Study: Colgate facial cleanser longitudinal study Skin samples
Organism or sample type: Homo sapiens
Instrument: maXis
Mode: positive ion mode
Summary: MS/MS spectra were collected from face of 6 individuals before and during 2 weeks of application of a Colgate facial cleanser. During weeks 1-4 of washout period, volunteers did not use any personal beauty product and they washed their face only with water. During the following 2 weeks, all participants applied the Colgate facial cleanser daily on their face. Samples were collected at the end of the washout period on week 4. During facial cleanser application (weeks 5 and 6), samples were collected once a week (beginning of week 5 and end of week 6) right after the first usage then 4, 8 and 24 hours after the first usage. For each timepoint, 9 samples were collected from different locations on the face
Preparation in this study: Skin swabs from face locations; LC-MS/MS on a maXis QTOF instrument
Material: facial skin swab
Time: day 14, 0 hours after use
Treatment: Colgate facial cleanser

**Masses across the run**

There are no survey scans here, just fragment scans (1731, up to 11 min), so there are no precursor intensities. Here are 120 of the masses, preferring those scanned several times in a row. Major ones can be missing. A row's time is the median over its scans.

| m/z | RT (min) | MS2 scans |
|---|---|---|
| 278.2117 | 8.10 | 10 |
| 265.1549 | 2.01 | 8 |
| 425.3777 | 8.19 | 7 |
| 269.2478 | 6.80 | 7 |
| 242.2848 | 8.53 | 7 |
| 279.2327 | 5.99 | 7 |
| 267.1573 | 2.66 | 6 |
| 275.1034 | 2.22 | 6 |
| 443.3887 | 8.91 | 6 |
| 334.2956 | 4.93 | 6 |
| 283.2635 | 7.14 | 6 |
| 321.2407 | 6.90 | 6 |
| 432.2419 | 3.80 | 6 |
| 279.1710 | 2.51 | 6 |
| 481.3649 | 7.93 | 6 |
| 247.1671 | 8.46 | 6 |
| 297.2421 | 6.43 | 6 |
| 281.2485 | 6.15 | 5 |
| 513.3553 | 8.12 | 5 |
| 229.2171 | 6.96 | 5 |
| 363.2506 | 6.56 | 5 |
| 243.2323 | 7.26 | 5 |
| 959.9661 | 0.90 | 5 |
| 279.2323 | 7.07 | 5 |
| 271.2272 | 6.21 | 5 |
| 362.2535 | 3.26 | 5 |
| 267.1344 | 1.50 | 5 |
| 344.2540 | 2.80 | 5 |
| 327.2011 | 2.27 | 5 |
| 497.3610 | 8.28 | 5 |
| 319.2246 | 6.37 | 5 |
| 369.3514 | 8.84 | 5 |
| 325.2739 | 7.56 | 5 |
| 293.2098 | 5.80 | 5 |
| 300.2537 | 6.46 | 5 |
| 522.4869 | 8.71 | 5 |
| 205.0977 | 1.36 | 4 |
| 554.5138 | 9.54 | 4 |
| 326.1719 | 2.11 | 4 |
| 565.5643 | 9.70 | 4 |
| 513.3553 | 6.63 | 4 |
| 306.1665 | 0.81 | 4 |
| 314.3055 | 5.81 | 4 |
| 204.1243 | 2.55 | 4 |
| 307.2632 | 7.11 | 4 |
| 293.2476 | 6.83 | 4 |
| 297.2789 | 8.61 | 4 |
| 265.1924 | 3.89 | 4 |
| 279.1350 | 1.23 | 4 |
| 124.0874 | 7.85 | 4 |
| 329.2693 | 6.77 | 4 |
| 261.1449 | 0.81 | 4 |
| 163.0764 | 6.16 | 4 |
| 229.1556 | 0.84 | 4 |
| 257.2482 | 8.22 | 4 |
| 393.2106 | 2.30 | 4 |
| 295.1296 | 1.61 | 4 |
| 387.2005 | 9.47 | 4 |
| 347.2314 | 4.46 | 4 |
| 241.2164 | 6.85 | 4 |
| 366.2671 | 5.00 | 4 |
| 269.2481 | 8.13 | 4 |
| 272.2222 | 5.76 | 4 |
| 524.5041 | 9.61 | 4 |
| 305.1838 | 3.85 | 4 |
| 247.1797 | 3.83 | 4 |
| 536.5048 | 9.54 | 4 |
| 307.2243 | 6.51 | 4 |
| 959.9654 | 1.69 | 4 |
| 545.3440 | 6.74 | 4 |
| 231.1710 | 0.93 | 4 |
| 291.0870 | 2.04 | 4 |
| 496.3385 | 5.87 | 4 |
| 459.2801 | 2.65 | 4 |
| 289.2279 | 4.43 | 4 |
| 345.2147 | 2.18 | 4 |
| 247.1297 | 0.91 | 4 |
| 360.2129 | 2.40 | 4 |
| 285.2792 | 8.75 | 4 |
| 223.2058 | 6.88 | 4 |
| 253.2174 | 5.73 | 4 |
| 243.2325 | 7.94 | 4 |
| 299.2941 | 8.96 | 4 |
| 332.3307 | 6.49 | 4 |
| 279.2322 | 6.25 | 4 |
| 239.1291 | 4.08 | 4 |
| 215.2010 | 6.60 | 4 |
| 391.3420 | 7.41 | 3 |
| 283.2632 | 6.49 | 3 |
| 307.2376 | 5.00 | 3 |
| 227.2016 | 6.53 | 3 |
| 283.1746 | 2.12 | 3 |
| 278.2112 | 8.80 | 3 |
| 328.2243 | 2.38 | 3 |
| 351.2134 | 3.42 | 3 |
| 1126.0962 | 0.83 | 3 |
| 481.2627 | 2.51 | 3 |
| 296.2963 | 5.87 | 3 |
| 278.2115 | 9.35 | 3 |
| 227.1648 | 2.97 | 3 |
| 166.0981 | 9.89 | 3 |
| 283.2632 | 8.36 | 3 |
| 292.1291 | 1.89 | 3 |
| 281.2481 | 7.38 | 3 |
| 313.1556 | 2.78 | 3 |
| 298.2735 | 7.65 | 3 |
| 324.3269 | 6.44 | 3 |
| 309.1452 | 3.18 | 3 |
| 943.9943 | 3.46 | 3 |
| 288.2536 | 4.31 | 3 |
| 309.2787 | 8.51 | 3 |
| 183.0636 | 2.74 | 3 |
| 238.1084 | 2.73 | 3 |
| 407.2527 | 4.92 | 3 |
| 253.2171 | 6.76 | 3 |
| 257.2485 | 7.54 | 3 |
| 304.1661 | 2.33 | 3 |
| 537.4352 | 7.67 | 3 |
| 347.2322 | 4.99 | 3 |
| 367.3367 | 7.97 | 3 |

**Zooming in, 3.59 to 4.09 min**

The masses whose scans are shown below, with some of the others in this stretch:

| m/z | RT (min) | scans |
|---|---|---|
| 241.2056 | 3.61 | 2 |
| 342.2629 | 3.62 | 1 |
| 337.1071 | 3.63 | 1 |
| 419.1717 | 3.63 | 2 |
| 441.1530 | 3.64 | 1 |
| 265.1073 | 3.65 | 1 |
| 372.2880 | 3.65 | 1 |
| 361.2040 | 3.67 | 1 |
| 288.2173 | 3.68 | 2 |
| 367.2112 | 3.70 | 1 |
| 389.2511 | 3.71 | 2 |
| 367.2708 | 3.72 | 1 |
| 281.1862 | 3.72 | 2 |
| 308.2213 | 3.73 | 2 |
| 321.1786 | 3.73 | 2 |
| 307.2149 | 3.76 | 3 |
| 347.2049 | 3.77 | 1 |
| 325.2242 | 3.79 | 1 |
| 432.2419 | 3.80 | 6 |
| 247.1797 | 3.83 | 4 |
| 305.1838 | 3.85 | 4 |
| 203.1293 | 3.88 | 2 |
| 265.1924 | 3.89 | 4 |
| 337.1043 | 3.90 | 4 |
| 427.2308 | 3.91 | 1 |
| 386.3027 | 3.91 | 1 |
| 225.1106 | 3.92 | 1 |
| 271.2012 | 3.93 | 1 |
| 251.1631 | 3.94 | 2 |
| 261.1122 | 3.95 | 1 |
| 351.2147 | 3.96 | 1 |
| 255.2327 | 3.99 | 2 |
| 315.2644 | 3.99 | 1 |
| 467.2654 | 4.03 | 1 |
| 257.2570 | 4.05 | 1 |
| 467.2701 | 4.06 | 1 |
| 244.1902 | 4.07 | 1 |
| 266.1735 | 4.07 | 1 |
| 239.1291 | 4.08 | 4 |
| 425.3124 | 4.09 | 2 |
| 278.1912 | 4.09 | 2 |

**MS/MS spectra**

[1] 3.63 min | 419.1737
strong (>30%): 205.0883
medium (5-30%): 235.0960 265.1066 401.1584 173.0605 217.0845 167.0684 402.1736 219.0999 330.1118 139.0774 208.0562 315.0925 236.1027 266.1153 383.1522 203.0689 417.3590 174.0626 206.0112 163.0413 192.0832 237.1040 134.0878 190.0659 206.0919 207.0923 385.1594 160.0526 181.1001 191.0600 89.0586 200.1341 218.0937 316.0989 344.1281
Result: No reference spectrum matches. Formula candidates: C20H27N4O4S+ 0.08. Mass differences fit 2 H2O to 383.1522. By mass alone: 89.0586 C4H9O2+.

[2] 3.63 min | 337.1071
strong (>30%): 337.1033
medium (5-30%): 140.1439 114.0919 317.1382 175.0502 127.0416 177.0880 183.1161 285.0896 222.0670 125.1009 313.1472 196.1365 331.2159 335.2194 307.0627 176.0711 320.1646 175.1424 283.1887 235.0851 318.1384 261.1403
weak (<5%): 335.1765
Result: Ion formula probably C18H18NaO5+. Another ion of the same compound would help confirm this.

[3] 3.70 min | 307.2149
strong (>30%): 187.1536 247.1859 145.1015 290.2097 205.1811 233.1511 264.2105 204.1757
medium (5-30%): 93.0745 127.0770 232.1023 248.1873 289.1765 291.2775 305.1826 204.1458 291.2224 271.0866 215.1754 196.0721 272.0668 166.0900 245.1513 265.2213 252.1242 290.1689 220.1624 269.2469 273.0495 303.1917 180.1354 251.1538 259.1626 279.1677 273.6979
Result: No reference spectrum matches. No formula scored well. Mass differences fit HNCO to 264.2105, C4H8 to 251.1538. By mass alone: 145.1015 C11H13+.

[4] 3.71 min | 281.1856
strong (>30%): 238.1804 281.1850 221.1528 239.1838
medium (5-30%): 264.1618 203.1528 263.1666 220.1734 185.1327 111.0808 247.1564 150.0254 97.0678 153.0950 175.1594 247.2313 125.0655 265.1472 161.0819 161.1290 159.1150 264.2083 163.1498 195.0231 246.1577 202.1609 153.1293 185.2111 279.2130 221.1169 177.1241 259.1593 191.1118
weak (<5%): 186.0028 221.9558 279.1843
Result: Likely formula C15H24N2O3 ([M+H]+, ion C15H25N2O3+). Estimated probability 0.84.
Assigned peaks:
281.1850 precursor
238.1804 C14H24NO2+
221.1528 C14H21O2+
221.1169 C13H17O3+
203.1528 C13H19N2+
185.1327 C14H17+
177.1241 C7H17N2O3+
161.1290 C7H17N2O2+
111.0808 C7H11O+

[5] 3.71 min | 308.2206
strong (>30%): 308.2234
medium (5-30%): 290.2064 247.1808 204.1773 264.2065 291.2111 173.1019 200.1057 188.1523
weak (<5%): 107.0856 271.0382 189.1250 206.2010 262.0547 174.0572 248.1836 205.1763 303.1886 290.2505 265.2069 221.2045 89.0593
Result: Ion formula C18H30NO3+; adduct and structure open. A better scan would help confirm this.

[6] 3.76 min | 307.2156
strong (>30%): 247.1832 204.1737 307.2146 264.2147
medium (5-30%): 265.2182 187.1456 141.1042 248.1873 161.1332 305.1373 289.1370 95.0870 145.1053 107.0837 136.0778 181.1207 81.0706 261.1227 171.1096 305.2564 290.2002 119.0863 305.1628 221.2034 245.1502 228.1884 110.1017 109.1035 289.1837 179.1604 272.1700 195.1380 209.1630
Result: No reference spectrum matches. No formula scored well. By mass alone: 161.1332 C12H17+, 119.0863 C9H11+, 81.0706 C6H9+.

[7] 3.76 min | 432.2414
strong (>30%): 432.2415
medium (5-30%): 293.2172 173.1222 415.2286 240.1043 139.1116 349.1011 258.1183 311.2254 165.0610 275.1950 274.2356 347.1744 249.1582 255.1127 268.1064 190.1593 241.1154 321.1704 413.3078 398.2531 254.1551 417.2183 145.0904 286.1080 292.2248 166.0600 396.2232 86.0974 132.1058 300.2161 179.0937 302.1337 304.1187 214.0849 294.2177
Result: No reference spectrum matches. No formula scored well. Mass differences fit H2S to 398.2531. By mass alone: 86.0974 C5H12N+. Possible markers: 86.0974 (leucine or isoleucine immonium).

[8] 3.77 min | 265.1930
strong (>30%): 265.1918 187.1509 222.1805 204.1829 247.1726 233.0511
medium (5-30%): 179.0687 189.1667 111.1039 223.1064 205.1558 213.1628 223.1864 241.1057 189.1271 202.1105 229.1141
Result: Ion formula probably C15H25N2O2+. A better scan would help confirm this. Some main peaks are unassigned, so the spectrum may be mixed.

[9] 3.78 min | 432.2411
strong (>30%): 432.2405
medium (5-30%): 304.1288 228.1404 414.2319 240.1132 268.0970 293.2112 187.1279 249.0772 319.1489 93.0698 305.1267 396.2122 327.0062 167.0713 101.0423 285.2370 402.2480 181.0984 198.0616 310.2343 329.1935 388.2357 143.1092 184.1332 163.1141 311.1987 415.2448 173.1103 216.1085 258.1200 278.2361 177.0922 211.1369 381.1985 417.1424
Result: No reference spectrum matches. No formula scored well. Mass differences fit H2O to 414.2319. By mass alone: 93.0698 C7H9+.

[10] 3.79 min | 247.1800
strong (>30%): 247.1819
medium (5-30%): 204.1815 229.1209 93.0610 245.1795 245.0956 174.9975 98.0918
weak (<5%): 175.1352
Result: Ion formula probably C15H23N2O+.

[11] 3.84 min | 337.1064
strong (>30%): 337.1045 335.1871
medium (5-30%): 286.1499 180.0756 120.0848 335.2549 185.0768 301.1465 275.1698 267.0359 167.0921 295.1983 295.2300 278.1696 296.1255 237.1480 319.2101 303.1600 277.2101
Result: Ion formula probably C18H18NaO5+. Another ion of the same compound would help confirm this.

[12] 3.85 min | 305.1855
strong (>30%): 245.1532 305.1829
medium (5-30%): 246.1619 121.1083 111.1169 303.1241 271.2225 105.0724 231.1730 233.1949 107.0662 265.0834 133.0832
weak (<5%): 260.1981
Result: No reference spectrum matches. Formula candidates: C17H25N2O3+ 0.21. By mass alone: 111.1169 C8H15+.

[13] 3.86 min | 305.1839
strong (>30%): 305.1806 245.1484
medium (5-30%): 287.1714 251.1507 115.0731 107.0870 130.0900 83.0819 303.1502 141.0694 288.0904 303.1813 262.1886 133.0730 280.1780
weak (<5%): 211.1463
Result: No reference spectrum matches. No formula scored well. Mass differences fit 3 H2O to 251.1507. By mass alone: 141.0694 C11H9+.

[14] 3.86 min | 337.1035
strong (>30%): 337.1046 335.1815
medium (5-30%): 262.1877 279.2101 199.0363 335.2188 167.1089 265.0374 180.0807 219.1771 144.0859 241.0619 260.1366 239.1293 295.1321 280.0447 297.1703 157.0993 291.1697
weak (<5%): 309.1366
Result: Ion formula probably C18H18NaO5+. Another ion of the same compound would help confirm this. Some main peaks are unassigned, so the spectrum may be mixed.

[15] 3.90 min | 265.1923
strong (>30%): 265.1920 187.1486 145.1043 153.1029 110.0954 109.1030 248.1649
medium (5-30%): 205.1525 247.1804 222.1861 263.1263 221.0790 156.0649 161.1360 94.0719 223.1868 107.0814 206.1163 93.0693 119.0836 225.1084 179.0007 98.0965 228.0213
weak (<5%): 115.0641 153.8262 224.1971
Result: Ion formula C15H25N2O2+; adduct and structure open. A better scan would help confirm this. Estimated probability 0.97.
Assigned peaks:
265.1920 precursor
248.1649 C15H22NO2+
247.1804 C15H23N2O+
222.1861 C14H24NO+
206.1163 C12H16NO2+
187.1486 C14H19+
153.1029 C8H13N2O+
110.0954 C7H12N+
107.0814 C3H11N2O2+
98.0965 C6H12N+
93.0693 C7H9+

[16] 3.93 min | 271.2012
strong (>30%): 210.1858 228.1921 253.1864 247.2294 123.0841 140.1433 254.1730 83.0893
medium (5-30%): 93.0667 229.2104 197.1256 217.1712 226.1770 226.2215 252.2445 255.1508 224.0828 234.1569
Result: Ion formula probably C14H27N2O3+. Some main peaks are unassigned, so the spectrum may be mixed.

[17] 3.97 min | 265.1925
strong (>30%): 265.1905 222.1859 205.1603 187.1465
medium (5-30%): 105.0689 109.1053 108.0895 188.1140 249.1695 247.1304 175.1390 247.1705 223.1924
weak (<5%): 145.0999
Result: Ion formula C15H25N2O2+; adduct and structure open. A better scan would help confirm this. Estimated probability 0.91.
Assigned peaks:
265.1905 precursor
222.1859 C14H24NO+
187.1465 C14H19+
145.0999 C11H13+
105.0689 C8H9+

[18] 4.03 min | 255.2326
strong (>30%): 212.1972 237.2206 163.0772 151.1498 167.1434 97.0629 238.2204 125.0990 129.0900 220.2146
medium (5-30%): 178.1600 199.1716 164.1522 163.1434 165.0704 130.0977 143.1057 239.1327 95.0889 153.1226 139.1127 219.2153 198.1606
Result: Ion formula probably C16H31O2+. Some main peaks are unassigned, so the spectrum may be mixed.

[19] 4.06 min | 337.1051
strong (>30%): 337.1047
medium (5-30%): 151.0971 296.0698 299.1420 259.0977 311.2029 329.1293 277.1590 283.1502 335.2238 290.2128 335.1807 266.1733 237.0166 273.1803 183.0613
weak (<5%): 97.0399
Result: Ion formula probably C18H18NaO5+. Another ion of the same compound would help confirm this.

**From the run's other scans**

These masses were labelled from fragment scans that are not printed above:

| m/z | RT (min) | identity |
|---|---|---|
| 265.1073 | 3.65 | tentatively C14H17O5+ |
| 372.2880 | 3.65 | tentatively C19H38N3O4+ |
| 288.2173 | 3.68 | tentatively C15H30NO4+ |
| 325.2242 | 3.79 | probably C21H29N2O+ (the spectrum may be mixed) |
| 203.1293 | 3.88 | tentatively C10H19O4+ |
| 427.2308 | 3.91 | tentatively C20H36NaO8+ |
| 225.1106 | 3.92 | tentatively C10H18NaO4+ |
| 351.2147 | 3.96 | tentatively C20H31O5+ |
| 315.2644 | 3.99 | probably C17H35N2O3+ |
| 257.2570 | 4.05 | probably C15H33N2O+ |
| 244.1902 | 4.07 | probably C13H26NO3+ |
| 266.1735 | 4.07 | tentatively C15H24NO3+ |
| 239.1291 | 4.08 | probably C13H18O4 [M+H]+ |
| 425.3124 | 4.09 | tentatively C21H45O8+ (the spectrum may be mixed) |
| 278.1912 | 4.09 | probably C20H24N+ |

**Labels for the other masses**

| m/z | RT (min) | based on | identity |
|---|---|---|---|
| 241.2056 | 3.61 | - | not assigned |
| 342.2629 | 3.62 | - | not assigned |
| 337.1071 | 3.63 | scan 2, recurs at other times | tentatively C18H18NaO5+ (perhaps background, or a peak's tail) |
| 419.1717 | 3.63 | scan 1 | not assigned |
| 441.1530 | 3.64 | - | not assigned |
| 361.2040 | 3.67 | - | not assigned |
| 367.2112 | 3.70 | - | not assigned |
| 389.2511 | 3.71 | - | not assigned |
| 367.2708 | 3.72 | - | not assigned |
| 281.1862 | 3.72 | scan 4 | probably C15H24N2O3 [M+H]+ |
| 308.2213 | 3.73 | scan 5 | probably C18H30NO3+ |
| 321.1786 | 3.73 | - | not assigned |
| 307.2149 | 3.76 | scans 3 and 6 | not assigned |
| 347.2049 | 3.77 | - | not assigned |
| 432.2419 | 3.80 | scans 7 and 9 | not assigned |
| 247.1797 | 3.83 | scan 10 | tentatively C15H23N2O+ |
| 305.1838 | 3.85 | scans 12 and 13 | not assigned |
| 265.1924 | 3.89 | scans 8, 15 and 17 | tentatively C15H25N2O2+ (the spectrum may be mixed) |
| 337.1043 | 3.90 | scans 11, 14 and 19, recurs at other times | tentatively C18H18NaO5+ (perhaps background, or a peak's tail) |
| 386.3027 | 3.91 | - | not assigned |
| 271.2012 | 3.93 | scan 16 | tentatively C14H27N2O3+ (the spectrum may be mixed) |
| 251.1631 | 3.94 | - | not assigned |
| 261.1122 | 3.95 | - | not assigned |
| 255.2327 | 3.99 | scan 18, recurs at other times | tentatively C16H31O2+ (the spectrum may be mixed) (perhaps background, or a peak's tail) |
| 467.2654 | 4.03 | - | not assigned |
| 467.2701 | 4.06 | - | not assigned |